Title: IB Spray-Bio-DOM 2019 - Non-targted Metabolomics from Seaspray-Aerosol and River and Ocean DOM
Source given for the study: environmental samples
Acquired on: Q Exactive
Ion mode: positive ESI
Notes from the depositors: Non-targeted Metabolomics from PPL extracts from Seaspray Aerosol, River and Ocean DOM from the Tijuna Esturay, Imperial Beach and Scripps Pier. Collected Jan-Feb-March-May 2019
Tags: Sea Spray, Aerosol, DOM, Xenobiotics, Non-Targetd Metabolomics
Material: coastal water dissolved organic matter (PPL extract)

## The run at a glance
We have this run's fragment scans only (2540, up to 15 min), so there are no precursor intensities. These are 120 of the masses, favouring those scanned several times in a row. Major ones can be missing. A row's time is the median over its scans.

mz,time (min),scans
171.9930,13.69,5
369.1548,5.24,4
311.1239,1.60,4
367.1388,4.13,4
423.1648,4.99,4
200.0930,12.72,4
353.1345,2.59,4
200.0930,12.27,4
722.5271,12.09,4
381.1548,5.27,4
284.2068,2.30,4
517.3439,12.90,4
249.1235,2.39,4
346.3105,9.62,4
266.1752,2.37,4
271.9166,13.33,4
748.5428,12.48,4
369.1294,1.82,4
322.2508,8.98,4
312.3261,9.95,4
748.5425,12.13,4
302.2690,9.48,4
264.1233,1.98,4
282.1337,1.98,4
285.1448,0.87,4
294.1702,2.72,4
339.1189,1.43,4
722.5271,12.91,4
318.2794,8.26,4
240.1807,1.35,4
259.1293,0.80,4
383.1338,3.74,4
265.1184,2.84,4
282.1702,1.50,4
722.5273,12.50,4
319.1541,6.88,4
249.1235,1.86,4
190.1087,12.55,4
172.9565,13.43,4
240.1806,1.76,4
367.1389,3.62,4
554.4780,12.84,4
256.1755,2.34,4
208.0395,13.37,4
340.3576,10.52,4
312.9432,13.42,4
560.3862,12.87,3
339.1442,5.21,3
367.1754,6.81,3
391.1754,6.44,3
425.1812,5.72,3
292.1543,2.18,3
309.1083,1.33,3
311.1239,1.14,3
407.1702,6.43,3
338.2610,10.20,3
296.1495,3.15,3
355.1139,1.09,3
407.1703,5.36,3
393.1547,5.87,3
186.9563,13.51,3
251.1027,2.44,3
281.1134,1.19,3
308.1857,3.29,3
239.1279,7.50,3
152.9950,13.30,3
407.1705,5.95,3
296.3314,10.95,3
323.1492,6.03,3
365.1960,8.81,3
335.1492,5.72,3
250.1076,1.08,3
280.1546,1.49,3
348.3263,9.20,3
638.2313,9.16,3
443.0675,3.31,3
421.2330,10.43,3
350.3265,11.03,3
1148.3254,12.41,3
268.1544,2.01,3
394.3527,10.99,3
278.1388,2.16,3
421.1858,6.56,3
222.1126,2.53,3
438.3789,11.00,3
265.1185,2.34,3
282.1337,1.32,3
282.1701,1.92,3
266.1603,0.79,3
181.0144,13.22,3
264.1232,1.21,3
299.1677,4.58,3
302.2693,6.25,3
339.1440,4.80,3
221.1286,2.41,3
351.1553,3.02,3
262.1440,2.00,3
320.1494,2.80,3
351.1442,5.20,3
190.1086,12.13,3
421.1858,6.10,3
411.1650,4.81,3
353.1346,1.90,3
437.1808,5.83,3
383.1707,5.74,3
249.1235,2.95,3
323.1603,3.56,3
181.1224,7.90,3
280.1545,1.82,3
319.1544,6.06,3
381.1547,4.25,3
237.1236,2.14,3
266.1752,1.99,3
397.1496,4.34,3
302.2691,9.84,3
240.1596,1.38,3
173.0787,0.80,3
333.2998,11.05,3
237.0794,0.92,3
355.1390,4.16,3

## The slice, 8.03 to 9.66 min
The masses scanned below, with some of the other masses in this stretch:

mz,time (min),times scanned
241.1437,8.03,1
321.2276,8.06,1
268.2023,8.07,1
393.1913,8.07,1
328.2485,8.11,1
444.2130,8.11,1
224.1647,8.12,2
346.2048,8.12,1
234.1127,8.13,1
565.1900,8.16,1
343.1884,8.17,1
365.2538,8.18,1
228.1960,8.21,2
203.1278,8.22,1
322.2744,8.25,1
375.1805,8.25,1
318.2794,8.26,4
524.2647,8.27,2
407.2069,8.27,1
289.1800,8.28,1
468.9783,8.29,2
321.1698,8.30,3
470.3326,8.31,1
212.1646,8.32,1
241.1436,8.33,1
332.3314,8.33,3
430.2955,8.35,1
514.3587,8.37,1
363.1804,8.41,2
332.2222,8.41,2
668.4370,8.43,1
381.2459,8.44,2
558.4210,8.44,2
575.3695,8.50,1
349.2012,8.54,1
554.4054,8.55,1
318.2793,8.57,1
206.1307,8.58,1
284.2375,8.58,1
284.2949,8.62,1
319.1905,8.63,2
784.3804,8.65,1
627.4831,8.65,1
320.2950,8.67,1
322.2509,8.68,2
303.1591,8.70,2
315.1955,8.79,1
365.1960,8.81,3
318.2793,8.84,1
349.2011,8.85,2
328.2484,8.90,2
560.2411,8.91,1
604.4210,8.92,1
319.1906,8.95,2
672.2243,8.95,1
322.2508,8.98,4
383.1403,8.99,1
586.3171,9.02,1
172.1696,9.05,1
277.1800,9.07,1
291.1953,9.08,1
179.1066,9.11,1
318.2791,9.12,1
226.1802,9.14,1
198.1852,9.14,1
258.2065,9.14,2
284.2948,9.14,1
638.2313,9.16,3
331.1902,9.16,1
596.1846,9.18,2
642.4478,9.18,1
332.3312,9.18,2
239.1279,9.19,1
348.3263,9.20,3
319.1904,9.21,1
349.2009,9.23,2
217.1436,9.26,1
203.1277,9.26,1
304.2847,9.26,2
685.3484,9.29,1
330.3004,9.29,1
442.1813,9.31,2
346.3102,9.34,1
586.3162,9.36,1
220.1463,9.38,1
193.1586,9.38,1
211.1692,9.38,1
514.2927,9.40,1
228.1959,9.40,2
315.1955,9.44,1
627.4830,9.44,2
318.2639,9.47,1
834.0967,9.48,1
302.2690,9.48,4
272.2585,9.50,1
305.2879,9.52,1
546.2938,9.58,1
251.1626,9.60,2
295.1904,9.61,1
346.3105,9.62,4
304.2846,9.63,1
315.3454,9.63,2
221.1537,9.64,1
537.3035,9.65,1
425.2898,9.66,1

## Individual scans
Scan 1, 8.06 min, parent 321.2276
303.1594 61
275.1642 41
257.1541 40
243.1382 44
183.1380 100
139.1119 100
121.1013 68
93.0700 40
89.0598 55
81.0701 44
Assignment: C16H33O6+; most likely C16H32O6 as [M+H]+. No structure assigned. Confidence 0.96.
Annotated peaks: 139.1119 C9H15O+ | 121.1013 C9H13+ | 93.0700 C7H9+ | 89.0598 C4H9O2+ | 81.0701 C6H9+

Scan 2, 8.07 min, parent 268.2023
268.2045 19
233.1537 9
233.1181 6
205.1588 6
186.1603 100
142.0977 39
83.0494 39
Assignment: Best ion formula, uncertain: C14H26N3O2+. Confidence 0.88.
Annotated peaks: 268.2045 C14H26N3O2+ (precursor) | 186.1603 C9H20N3O+ (loss of C5H6O) | 142.0977 C6H12N3O+ | 83.0494 C5H7O+

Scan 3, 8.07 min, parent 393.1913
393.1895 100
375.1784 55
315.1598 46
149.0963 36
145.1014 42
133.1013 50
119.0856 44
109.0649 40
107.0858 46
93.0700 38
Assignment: C21H29O7+; most likely C21H28O7 as [M+H]+. No structure assigned. Confidence 0.85.
Annotated peaks: 393.1895 C21H29O7+ (precursor) | 315.1598 C19H23O4+ (loss of C2H6O3) | 149.0963 C10H13O+ | 145.1014 C11H13+ | 133.1013 C10H13+ | 119.0856 C9H11+ | 109.0649 C7H9O+ | 107.0858 C8H11+ | 93.0700 C7H9+

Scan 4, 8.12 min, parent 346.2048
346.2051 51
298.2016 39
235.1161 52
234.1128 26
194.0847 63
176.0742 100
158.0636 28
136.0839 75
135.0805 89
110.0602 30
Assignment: Best ion formula, uncertain: C17H32NO4S+. This scan alone may not settle the call. Confidence 0.85.
Annotated peaks: 346.2051 C17H32NO4S+ (precursor) | 298.2016 C16H28NO4+ (loss of CH4S) | 235.1161 C14H19OS+ | 194.0847 C7H16NO3S+ | 176.0742 C7H14NO2S+ | 158.0636 C7H12NOS+ | 135.0805 C9H11O+ | 110.0602 C6H8NO+

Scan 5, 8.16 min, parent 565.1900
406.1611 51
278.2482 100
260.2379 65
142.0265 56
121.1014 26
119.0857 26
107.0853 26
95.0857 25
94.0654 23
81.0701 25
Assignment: Fragments with one fitting formula: 121.1014 C9H13+, 119.0857 C9H11+, 107.0853 C8H11+, 95.0857 C7H11+, 94.0654 C6H8N+, 81.0701 C6H9+. Formula: undetermined. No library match.

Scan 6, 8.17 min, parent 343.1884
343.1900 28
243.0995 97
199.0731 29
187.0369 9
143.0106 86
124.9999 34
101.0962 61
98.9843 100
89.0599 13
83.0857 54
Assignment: Tentatively bis(2-butoxyethyl) 2-hydroxyethyl phosphate, CCCCOCCOP(=O)(OCCO)OCCOCCCC (C14H31O7P, [M+H]+). Confidence 0.63. Class: Organic phosphoric acids and derivatives.
Ranked candidates for C14H31O7P [M+H]+: bis(2-butoxyethyl) 2-hydroxyethyl phosphate, CCCCOCCOP(=O)(OCCO)OCCOCCCC, p=0.63 | CCCCOCCOCCOP(=O)(O)OCCOCCCC (in silico), p=0.05 | something else, p=0.32
Annotated peaks: 343.1900 C14H32O7P+ (precursor) | 243.0995 C8H20O6P+ | 199.0731 C6H16O5P+ | 187.0369 C4H12O6P+ | 143.0106 C2H8O5P+ | 124.9999 C2H6O4P+ | 101.0962 C6H13O+ | 98.9843 H4O4P+ | 89.0599 C4H9O2+ | 83.0857 C6H11+

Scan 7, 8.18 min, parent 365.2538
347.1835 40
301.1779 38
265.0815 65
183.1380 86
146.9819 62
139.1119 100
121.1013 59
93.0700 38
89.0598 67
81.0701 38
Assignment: C18H37O7+; most likely C18H36O7 as [M+H]+. No structure assigned. Confidence 0.82.
Annotated peaks: 183.1380 C11H19O2+ | 139.1119 C9H15O+ | 121.1013 C9H13+ | 93.0700 C7H9+ | 89.0598 C4H9O2+ | 81.0701 C6H9+

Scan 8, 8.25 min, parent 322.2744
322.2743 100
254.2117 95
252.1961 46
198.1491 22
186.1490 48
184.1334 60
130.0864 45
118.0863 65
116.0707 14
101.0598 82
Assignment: C20H36NO2+; most likely C20H35NO2 as [M+H]+. No structure assigned. Confidence 0.89.
Annotated peaks: 322.2743 C20H36NO2+ (precursor) | 254.2117 C15H28NO2+ (loss of C5H8) | 252.1961 C15H26NO2+ (loss of C5H10) | 198.1491 C11H20NO2+ | 186.1490 C10H20NO2+ | 184.1334 C10H18NO2+ | 130.0864 C6H12NO2+ | 118.0863 C5H12NO2+ | 116.0707 C5H10NO2+ | 101.0598 C5H9O2+

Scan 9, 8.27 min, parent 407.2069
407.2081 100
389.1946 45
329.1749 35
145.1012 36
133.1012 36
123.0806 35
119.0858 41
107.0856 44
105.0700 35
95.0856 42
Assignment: C22H31O7+; most likely C22H30O7 as [M+H]+. No structure assigned. Confidence 0.88. Class: Prenol lipids.
Annotated peaks: 407.2081 C22H31O7+ (precursor) | 329.1749 C20H25O4+ (loss of C2H6O3) | 145.1012 C11H13+ | 133.1012 C10H13+ | 123.0806 C8H11O+ | 119.0858 C9H11+ | 107.0856 C8H11+ | 105.0700 C8H9+ | 95.0856 C7H11+

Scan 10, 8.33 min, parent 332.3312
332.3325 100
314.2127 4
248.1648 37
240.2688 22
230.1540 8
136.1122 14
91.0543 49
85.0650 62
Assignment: Best ion formula, uncertain: C23H42N+.

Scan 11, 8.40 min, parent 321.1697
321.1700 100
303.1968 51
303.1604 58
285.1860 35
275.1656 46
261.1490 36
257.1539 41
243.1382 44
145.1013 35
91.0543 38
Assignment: C18H25O5+; most likely C18H24O5 as [M+H]+. No structure assigned. Confidence 0.90.
Annotated peaks: 321.1700 C18H25O5+ (precursor) | 261.1490 C16H21O3+ (loss of C2H4O2) | 257.1539 C17H21O2+ (loss of CH2O2 + H2O) | 243.1382 C16H19O2+ (loss of C2H6O3) | 145.1013 C11H13+ | 91.0543 C7H7+

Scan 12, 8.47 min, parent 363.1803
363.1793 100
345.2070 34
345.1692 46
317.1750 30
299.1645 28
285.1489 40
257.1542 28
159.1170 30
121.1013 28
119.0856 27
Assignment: C20H27O6+; most likely C20H26O6 as [M+H]+. No structure assigned. Confidence 0.72.
Annotated peaks: 363.1793 C20H27O6+ (precursor) | 345.1692 C20H25O5+ (loss of H2O) | 317.1750 C19H25O4+ (loss of CH2O2) | 299.1645 C19H23O3+ (loss of CH2O2 + H2O) | 285.1489 C18H21O3+ (loss of C2H6O3) | 257.1542 C17H21O2+ | 159.1170 C12H15+ | 121.1013 C9H13+ | 119.0856 C9H11+

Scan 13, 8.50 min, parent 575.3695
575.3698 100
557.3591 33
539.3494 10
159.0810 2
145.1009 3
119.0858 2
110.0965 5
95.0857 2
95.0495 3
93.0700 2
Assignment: Best ion formula, uncertain: C32H51N2O7+. Confidence 0.81.
Annotated peaks: 575.3698 C32H51N2O7+ (precursor) | 557.3591 C32H49N2O6+ (loss of H2O) | 539.3494 C32H47N2O5+ (loss of 2 H2O) | 159.0810 C11H11O+ | 145.1009 C11H13+ | 119.0858 C9H11+ | 110.0965 C7H12N+ | 95.0857 C7H11+ | 95.0495 C6H7O+ | 93.0700 C7H9+

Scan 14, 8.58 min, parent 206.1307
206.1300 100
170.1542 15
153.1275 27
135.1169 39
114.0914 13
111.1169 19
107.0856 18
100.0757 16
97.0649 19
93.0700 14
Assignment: Best ion formula, uncertain: C10H21ClNO+. Confidence 0.80.
Annotated peaks: 206.1300 C10H21ClNO+ (precursor) | 170.1542 C10H20NO+ (loss of HCl) | 114.0914 C6H12NO+ (loss of C4H9Cl) | 111.1169 C8H15+ (loss of C2H6ClNO) | 107.0856 C8H11+ | 100.0757 C5H10NO+ | 97.0649 C6H9O+ | 93.0700 C7H9+

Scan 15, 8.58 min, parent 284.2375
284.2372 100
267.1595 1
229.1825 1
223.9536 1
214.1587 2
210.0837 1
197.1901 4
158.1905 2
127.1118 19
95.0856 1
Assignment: Formula: undetermined. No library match.

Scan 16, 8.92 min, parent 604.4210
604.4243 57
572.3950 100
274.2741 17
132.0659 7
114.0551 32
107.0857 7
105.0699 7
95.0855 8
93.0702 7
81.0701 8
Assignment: The ion is C35H58NO7+. Confidence 0.99.
Annotated peaks: 604.4243 C35H58NO7+ (precursor) | 572.3950 C34H54NO6+ (loss of CH4O) | 274.2741 C16H36NO2+ | 132.0659 C5H10NO3+ | 114.0551 C5H8NO2+ | 107.0857 C8H11+ | 105.0699 C8H9+ | 95.0855 C7H11+ | 93.0702 C7H9+ | 81.0701 C6H9+

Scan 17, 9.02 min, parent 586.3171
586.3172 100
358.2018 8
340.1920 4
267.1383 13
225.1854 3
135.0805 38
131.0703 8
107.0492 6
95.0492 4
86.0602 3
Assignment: C36H44NO6+; most likely C36H43NO6 as [M+H]+. No structure assigned. Confidence 0.91. Class: Benzene and substituted derivatives.
Ranked candidates for C36H43NO6 [M+H]+: CC(C)(c1ccc(O)cc1)c1ccc(OCC(O)CNCC(O)COc2ccc(C(C)(C)c3ccc(O)cc3)cc2)cc1 (in silico), p=0.18 | something else, p=0.82
Annotated peaks: 586.3172 C36H44NO6+ (precursor) | 358.2018 C21H28NO4+ | 340.1920 C21H26NO3+ | 267.1383 C18H19O2+ | 225.1854 C14H25O2+ | 135.0805 C9H11O+ | 131.0703 C6H11O3+ | 107.0492 C7H7O+ | 95.0492 C6H7O+ | 86.0602 C4H8NO+

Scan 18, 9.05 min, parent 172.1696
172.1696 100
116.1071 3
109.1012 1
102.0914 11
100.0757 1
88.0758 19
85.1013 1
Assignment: C10H22NO+; most likely C10H21NO as [M+H]+. No structure assigned. Confidence 1.00.
Ranked candidates for C10H21NO [M+H]+: Decanamide, CCCCCCCCCC(N)=O, p=0.20 | something else, p=0.80
Annotated peaks: 172.1696 C10H22NO+ (precursor) | 116.1071 C6H14NO+ (loss of C4H8) | 109.1012 C8H13+ | 102.0914 C5H12NO+ (loss of C5H10) | 100.0757 C5H10NO+ (loss of C5H12) | 88.0758 C4H10NO+ (loss of C6H12) | 85.1013 C6H13+ (loss of C4H9NO)

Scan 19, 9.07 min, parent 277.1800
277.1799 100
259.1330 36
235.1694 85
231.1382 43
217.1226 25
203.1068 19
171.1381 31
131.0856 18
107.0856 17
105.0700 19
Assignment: The ion is C17H25O3+. Confidence 1.00.
Annotated peaks: 277.1799 C17H25O3+ (precursor) | 235.1694 C15H23O2+ (loss of C2H2O) | 231.1382 C15H19O2+ (loss of C2H6O) | 217.1226 C14H17O2+ (loss of C3H8O) | 203.1068 C13H15O2+ (loss of C4H10O) | 171.1381 C10H19O2+ | 131.0856 C10H11+ | 107.0856 C8H11+ | 105.0700 C8H9+

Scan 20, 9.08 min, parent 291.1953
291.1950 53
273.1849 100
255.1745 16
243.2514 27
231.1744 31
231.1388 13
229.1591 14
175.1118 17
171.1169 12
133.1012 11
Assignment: C18H27O3+; most likely C18H26O3 as [M+H]+. No structure assigned. Confidence 0.95.
Annotated peaks: 291.1950 C18H27O3+ (precursor) | 273.1849 C18H25O2+ (loss of H2O) | 255.1745 C18H23O+ (loss of 2 H2O) | 231.1744 C16H23O+ (loss of C2H4O2) | 231.1388 C15H19O2+ (loss of C3H8O) | 229.1591 C16H21O+ (loss of C2H6O2) | 175.1118 C12H15O+ | 171.1169 C13H15+ | 133.1012 C10H13+

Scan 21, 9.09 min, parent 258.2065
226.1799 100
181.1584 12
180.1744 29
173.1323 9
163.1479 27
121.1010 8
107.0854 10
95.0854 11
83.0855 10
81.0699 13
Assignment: C14H28NO3+; most likely C14H27NO3 as [M+H]+. No structure assigned. Confidence 0.99. Class: Fatty Acyls.
Ranked candidates for C14H27NO3 [M+H]+: COC(=O)CCCCCCCCCCCC(N)=O (in silico), p=0.09 | 14-amino-14-oxotetradecanoic acid, NC(=O)CCCCCCCCCCCCC(=O)O (in silico), p=0.03 | something else, p=0.88
Annotated peaks: 226.1799 C13H24NO2+ (loss of CH4O) | 181.1584 C12H21O+ (loss of C2H7NO2) | 180.1744 C12H22N+ (loss of C2H6O3) | 173.1323 C13H17+ | 163.1479 C12H19+ | 121.1010 C9H13+ | 107.0854 C8H11+ | 95.0854 C7H11+ | 83.0855 C6H11+ | 81.0699 C6H9+

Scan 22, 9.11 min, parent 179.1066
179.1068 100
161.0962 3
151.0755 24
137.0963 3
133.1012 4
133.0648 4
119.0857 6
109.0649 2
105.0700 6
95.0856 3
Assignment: C11H15O2+; most likely C11H14O2 as [M+H]+. No structure assigned. Confidence 0.85.
Annotated peaks: 179.1068 C11H15O2+ (precursor) | 161.0962 C11H13O+ (loss of H2O) | 151.0755 C9H11O2+ (loss of C2H4) | 137.0963 C9H13O+ (loss of C2H2O) | 133.1012 C10H13+ (loss of CH2O2) | 133.0648 C9H9O+ (loss of C2H6O) | 119.0857 C9H11+ (loss of C2H4O2) | 109.0649 C7H9O+ (loss of C4H6O) | 105.0700 C8H9+ (loss of C3H6O2) | 95.0856 C7H11+ (loss of C4H4O2)

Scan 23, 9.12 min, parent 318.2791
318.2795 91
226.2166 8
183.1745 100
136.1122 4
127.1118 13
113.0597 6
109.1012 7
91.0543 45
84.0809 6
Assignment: The ion is C21H36NO+. Confidence 1.00. Class: Benzene and substituted derivatives.
Annotated peaks: 318.2795 C21H36NO+ (precursor) | 226.2166 C14H28NO+ (loss of C7H8) | 183.1745 C12H23O+ | 136.1122 C9H14N+ | 127.1118 C8H15O+ | 109.1012 C8H13+ | 91.0543 C7H7+ | 84.0809 C5H10N+

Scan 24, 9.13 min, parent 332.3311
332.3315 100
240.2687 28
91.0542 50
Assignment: Benzyl-dimethyl-tetradecylammonium, CCCCCCCCCCCCCC[N+](C)(C)Cc1ccccc1 or a close isomer (C23H42N, [M]+). Confidence 0.99. Class: Benzene and substituted derivatives.
Annotated peaks: 332.3315 C23H42N+ (precursor) | 240.2687 C16H34N+ (loss of C7H8) | 91.0542 C7H7+

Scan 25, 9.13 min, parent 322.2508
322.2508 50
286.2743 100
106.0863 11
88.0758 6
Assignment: The ion is C18H37KNO+. This ion alone may not settle the call. Some main peaks are unassigned, so the spectrum may be mixed.

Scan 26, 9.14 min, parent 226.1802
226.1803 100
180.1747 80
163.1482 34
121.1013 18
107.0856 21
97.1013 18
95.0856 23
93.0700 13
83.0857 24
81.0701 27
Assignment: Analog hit: Brassylic acid | O=C(O)CCCCCCCCCCCC(=O)O | [M+H-H2O]+ | delta -0.9840 | +HN -O. (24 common, 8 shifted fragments) Ion formula C13H24NO2+. Probably O replaced by NH (such as acid to amide); the site is not known. The formula is firmer than the structure.
Annotated peaks: 226.1803 C13H24NO2+ (precursor) | 180.1747 C12H22N+ (loss of CH2O2) | 163.1482 C12H19+ (loss of CH5NO2) | 121.1013 C9H13+ | 107.0856 C8H11+ | 97.1013 C7H13+ | 95.0856 C7H11+ | 93.0700 C7H9+ | 83.0857 C6H11+ | 81.0701 C6H9+

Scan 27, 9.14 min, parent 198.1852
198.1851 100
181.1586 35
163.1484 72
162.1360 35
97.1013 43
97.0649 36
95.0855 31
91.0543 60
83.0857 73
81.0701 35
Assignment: The ion is C12H24NO+. Confidence 0.95.
Annotated peaks: 198.1851 C12H24NO+ (precursor) | 181.1586 C12H21O+ (loss of NH3) | 163.1484 C12H19+ (loss of H2O + NH3) | 97.1013 C7H13+ | 97.0649 C6H9O+ | 95.0855 C7H11+ | 91.0543 C7H7+ | 83.0857 C6H11+ | 81.0701 C6H9+

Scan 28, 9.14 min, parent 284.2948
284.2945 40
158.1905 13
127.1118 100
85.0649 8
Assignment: The ion is C18H38NO+. Confidence 0.99.
Annotated peaks: 284.2945 C18H38NO+ (precursor) | 158.1905 C10H24N+ | 127.1118 C8H15O+ | 85.0649 C5H9O+

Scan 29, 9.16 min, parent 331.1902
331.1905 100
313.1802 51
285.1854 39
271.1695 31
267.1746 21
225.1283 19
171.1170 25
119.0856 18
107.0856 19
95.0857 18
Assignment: The ion is C20H27O4+. Confidence 1.00.
Annotated peaks: 331.1905 C20H27O4+ (precursor) | 313.1802 C20H25O3+ (loss of H2O) | 285.1854 C19H25O2+ (loss of CH2O2) | 271.1695 C18H23O2+ (loss of C2H4O2) | 267.1746 C19H23O+ (loss of CH2O2 + H2O) | 225.1283 C16H17O+ | 171.1170 C13H15+ | 119.0856 C9H11+ | 107.0856 C8H11+ | 95.0857 C7H11+

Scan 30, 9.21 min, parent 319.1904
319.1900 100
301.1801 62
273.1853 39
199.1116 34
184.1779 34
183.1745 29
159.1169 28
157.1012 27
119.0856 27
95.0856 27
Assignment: The ion is C19H27O4+. Confidence 1.00.
Annotated peaks: 319.1900 C19H27O4+ (precursor) | 301.1801 C19H25O3+ (loss of H2O) | 273.1853 C18H25O2+ (loss of CH2O2) | 199.1116 C14H15O+ | 183.1745 C12H23O+ | 159.1169 C12H15+ | 157.1012 C12H13+ | 119.0856 C9H11+ | 95.0856 C7H11+

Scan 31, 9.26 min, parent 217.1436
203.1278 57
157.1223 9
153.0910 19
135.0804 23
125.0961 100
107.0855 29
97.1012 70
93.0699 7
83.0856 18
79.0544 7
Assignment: C11H21O4+; most likely C11H20O4 as [M+H]+. No structure assigned. Confidence 1.00. Class: Fatty Acyls.
Ranked candidates for C11H20O4 [M+H]+: Dimethyl azelate, COC(=O)CCCCCCCC(=O)OC, p=0.58 | 10-Methoxy-10-oxodecanoic acid, COC(=O)CCCCCCCCC(=O)O, p=0.04 | something else, p=0.38
Annotated peaks: 203.1278 C10H19O4+ (loss of CH2) | 157.1223 C9H17O2+ (loss of C2H4O2) | 153.0910 C9H13O2+ | 135.0804 C9H11O+ | 125.0961 C8H13O+ (loss of C3H8O3) | 107.0855 C8H11+ | 97.1012 C7H13+ | 93.0699 C7H9+ | 83.0856 C6H11+ | 79.0544 C6H7+

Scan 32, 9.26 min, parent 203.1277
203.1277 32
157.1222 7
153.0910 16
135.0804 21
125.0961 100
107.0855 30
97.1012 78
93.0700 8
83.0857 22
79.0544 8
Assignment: The ion is C10H19O4+. Possibly formed in the source. Confidence 1.00.
Annotated peaks: 203.1277 C10H19O4+ (precursor) | 157.1222 C9H17O2+ (loss of CH2O2) | 153.0910 C9H13O2+ | 135.0804 C9H11O+ | 125.0961 C8H13O+ (loss of C2H6O3) | 107.0855 C8H11+ | 97.1012 C7H13+ | 93.0700 C7H9+ | 83.0857 C6H11+ | 79.0544 C6H7+

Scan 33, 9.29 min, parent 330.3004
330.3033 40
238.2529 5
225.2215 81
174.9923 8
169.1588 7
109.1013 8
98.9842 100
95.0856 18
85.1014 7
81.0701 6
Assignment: Best ion formula, uncertain: C19H40NO3+.

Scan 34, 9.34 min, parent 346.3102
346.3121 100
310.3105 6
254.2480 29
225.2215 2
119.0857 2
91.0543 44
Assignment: C23H40NO+; most likely C23H40NO as [M]+. No structure assigned. Confidence 0.87. Class: Benzene and substituted derivatives.
Ranked candidates for C23H40NO [M]+: CC(=O)CCCCCCCCCCCC[N+](C)(C)Cc1ccccc1, p=0.06 | CCCCCCCCCCCC(=O)CC[N+](C)(C)Cc1ccccc1 (in silico), p=0.04 | CCCCCCCCC(=O)CCCCC[N+](C)(C)Cc1ccccc1 (in silico), p=0.03 | something else, p=0.87
Annotated peaks: 346.3121 C23H40NO+ (precursor) | 254.2480 C16H32NO+ (loss of C7H8) | 225.2215 C15H29O+ | 119.0857 C9H11+ | 91.0543 C7H7+

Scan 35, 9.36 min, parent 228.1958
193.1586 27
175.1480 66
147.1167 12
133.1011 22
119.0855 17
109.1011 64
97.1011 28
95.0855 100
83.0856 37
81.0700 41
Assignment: The ion is C13H26NO2+. Confidence 1.00. Class: Fatty Acyls.
Annotated peaks: 193.1586 C13H21O+ (loss of H2O + NH3) | 175.1480 C13H19+ (loss of 2 H2O + NH3) | 147.1167 C11H15+ | 133.1011 C10H13+ | 119.0855 C9H11+ | 109.1011 C8H13+ | 97.1011 C7H13+ | 95.0855 C7H11+ | 83.0856 C6H11+ | 81.0700 C6H9+

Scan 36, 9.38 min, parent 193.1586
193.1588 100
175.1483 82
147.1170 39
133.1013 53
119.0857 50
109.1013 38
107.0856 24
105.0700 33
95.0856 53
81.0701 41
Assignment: The ion is C13H21O+. Possibly formed in the source. Confidence 1.00.
Annotated peaks: 193.1588 C13H21O+ (precursor) | 175.1483 C13H19+ (loss of H2O) | 147.1170 C11H15+ (loss of C2H6O) | 133.1013 C10H13+ (loss of C3H8O) | 119.0857 C9H11+ (loss of C4H10O) | 109.1013 C8H13+ (loss of C5H8O) | 107.0856 C8H11+ (loss of C5H10O) | 105.0700 C8H9+ (loss of C5H12O) | 95.0856 C7H11+ (loss of C6H10O) | 81.0701 C6H9+

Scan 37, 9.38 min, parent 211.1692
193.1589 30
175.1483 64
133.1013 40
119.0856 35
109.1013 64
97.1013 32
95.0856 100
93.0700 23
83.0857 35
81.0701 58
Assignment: Likely the lipid FA 13:1;O (C13H24O3, [M+H-H2O]+). Confidence 0.71.
Annotated peaks: 193.1589 C13H21O+ (loss of H2O) | 175.1483 C13H19+ (loss of 2 H2O) | 133.1013 C10H13+ | 109.1013 C8H13+ | 97.1013 C7H13+ | 95.0856 C7H11+ | 93.0700 C7H9+ | 83.0857 C6H11+ | 81.0701 C6H9+

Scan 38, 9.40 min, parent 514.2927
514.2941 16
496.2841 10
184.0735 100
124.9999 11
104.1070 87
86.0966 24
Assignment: [M+H]+ of LPC 18:5, C26H44NO7P (rule-based lipid annotation).
Annotated peaks: 514.2941 C26H45NO7P+ (precursor) | 184.0735 C5H15NO4P+ | 124.9999 C2H6O4P+ | 104.1070 C5H14NO+ | 86.0966 C5H12N+

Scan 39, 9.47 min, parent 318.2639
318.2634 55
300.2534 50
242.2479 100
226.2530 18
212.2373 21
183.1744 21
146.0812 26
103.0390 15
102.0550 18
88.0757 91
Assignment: C17H36NO4+; most likely C17H35NO4 as [M+H]+. No structure assigned. Confidence 0.83.
Ranked candidates for C17H35NO4 [M+H]+: CCCCCCCCCCC[N+](CCO)(CCO)CC(=O)[O-] (in silico), p=0.12 | something else, p=0.88
Annotated peaks: 318.2634 C17H36NO4+ (precursor) | 300.2534 C17H34NO3+ (loss of H2O) | 242.2479 C15H32NO+ (loss of C2H4O3) | 226.2530 C15H32N+ (loss of C2H4O4) | 212.2373 C14H30N+ | 183.1744 C12H23O+ | 146.0812 C6H12NO3+ | 103.0390 C4H7O3+ | 102.0550 C4H8NO2+ | 88.0757 C4H10NO+

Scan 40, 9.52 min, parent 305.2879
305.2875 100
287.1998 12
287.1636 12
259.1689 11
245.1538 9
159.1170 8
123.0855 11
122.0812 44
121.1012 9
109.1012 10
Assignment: Formula: undetermined. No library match.

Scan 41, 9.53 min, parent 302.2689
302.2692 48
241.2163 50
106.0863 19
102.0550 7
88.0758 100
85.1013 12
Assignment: C17H36NO3+; most likely C17H35NO3 as [M+H]+. No structure assigned. Confidence 0.92. Class: Fatty Acyls.
Ranked candidates for C17H35NO3 [M+H]+: N,N-bis(2-hydroxyethyl)tridecanamide, CCCCCCCCCCCCC(=O)N(CCO)CCO, p=0.16 | something else, p=0.84
Annotated peaks: 302.2692 C17H36NO3+ (precursor) | 241.2163 C15H29O2+ (loss of C2H7NO) | 106.0863 C4H12NO2+ | 102.0550 C4H8NO2+ | 88.0758 C4H10NO+ | 85.1013 C6H13+

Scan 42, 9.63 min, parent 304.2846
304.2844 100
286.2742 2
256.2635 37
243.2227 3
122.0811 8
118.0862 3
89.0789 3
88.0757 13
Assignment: The ion is C17H38NO3+. Confidence 1.00.
Annotated peaks: 304.2844 C17H38NO3+ (precursor) | 286.2742 C17H36NO2+ (loss of H2O) | 256.2635 C16H34NO+ (loss of CH4O2) | 122.0811 C4H12NO3+ | 118.0862 C5H12NO2+ | 88.0757 C4H10NO+

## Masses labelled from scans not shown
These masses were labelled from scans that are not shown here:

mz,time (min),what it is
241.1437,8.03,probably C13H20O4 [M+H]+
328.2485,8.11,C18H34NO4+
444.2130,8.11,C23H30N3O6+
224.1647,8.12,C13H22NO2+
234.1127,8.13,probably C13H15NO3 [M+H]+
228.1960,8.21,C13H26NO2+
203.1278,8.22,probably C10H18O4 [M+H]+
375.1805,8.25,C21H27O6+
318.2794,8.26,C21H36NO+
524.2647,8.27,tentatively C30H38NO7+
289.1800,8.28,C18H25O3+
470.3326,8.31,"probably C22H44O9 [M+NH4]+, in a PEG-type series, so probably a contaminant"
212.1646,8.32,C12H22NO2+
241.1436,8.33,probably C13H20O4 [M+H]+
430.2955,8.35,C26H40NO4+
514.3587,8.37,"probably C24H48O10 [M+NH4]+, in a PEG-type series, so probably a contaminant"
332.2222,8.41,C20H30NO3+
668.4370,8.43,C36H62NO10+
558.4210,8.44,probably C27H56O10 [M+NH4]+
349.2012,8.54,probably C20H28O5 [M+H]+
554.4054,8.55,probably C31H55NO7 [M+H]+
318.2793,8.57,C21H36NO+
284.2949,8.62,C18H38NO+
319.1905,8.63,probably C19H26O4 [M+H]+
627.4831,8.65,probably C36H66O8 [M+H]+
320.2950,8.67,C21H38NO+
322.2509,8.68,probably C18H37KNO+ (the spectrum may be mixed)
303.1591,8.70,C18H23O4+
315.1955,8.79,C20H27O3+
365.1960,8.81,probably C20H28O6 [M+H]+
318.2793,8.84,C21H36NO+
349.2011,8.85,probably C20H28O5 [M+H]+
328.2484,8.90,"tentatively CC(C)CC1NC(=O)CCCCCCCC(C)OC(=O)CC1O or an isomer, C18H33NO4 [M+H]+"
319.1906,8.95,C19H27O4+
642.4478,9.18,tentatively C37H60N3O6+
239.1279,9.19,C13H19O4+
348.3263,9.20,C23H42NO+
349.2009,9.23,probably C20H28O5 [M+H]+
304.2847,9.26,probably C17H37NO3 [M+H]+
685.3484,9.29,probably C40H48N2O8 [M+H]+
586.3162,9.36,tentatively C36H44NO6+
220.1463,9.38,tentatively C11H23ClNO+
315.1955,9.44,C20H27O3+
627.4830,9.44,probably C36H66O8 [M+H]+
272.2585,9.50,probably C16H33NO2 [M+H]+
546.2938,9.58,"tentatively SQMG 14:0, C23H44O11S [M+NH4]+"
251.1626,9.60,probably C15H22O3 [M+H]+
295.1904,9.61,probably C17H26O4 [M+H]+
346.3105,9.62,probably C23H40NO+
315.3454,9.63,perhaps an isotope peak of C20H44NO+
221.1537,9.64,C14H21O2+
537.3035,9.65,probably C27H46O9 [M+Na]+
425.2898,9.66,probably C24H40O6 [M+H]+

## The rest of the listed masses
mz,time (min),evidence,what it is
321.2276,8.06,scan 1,probably C16H32O6 [M+H]+
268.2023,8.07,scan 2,tentatively C14H26N3O2+
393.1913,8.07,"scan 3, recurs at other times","probably C21H28O7 [M+H]+ (perhaps background, or a peak's tail)"
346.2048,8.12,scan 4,tentatively C17H32NO4S+
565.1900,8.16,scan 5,not assigned
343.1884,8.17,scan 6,"tentatively bis(2-butoxyethyl) 2-hydroxyethyl phosphate, C14H31O7P [M+H]+, usually a lab contaminant"
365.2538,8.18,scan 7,probably C18H36O7 [M+H]+
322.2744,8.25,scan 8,probably C20H35NO2 [M+H]+
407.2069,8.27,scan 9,probably C22H30O7 [M+H]+
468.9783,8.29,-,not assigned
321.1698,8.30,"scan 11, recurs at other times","probably C18H24O5 [M+H]+ (perhaps background, or a peak's tail)"
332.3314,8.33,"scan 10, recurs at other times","tentatively C23H42N+ (perhaps background, or a peak's tail)"
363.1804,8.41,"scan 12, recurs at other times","probably C20H26O6 [M+H]+ (perhaps background, or a peak's tail)"
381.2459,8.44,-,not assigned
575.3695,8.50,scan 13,tentatively C32H51N2O7+
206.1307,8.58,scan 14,tentatively C10H21ClNO+
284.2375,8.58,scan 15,not assigned
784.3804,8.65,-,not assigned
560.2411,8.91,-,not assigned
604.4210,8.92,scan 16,C35H58NO7+
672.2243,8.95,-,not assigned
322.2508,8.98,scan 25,probably C18H37KNO+ (the spectrum may be mixed)
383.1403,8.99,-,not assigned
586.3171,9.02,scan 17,probably C36H43NO6 [M+H]+
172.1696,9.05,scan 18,probably C10H21NO [M+H]+
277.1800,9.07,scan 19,C17H25O3+
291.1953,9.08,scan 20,probably C18H26O3 [M+H]+
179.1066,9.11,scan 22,probably C11H14O2 [M+H]+
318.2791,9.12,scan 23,C21H36NO+
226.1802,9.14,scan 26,C13H24NO2+
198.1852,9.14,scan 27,C12H24NO+
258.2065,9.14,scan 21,probably C14H27NO3 [M+H]+
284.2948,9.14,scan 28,C18H38NO+
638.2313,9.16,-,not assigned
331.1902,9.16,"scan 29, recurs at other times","C20H27O4+ (perhaps background, or a peak's tail)"
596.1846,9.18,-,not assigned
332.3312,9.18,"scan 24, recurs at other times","Benzyl-dimethyl-tetradecylammonium or an isomer, C23H42N [M]+, usually a lab contaminant (perhaps background, or a peak's tail)"
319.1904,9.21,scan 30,C19H27O4+
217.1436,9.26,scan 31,probably C11H20O4 [M+H]+
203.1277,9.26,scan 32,C10H19O4+
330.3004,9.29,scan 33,tentatively C19H40NO3+
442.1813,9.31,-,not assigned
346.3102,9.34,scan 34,probably C23H40NO [M]+
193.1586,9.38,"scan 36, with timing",probably [M+H-2H2O]+ of the molecule that gives 211.1692 (likely FA 13:1;O)
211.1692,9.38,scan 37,"likely FA 13:1;O, C13H24O3 [M+H-H2O]+"
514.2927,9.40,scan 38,"LPC 18:5, C26H44NO7P [M+H]+"
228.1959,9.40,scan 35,C13H26NO2+
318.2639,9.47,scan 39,probably C17H35NO4 [M+H]+
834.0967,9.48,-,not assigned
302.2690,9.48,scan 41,probably C17H35NO3 [M+H]+
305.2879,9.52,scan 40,not assigned
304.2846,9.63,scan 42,C17H38NO3+

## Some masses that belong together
- At 9.38 min, 2 masses probably come from one molecule, likely FA 13:1;O (C13H24O3): 211.1692 [M+H-H2O]+ and 193.1586 [M+H-2H2O]+.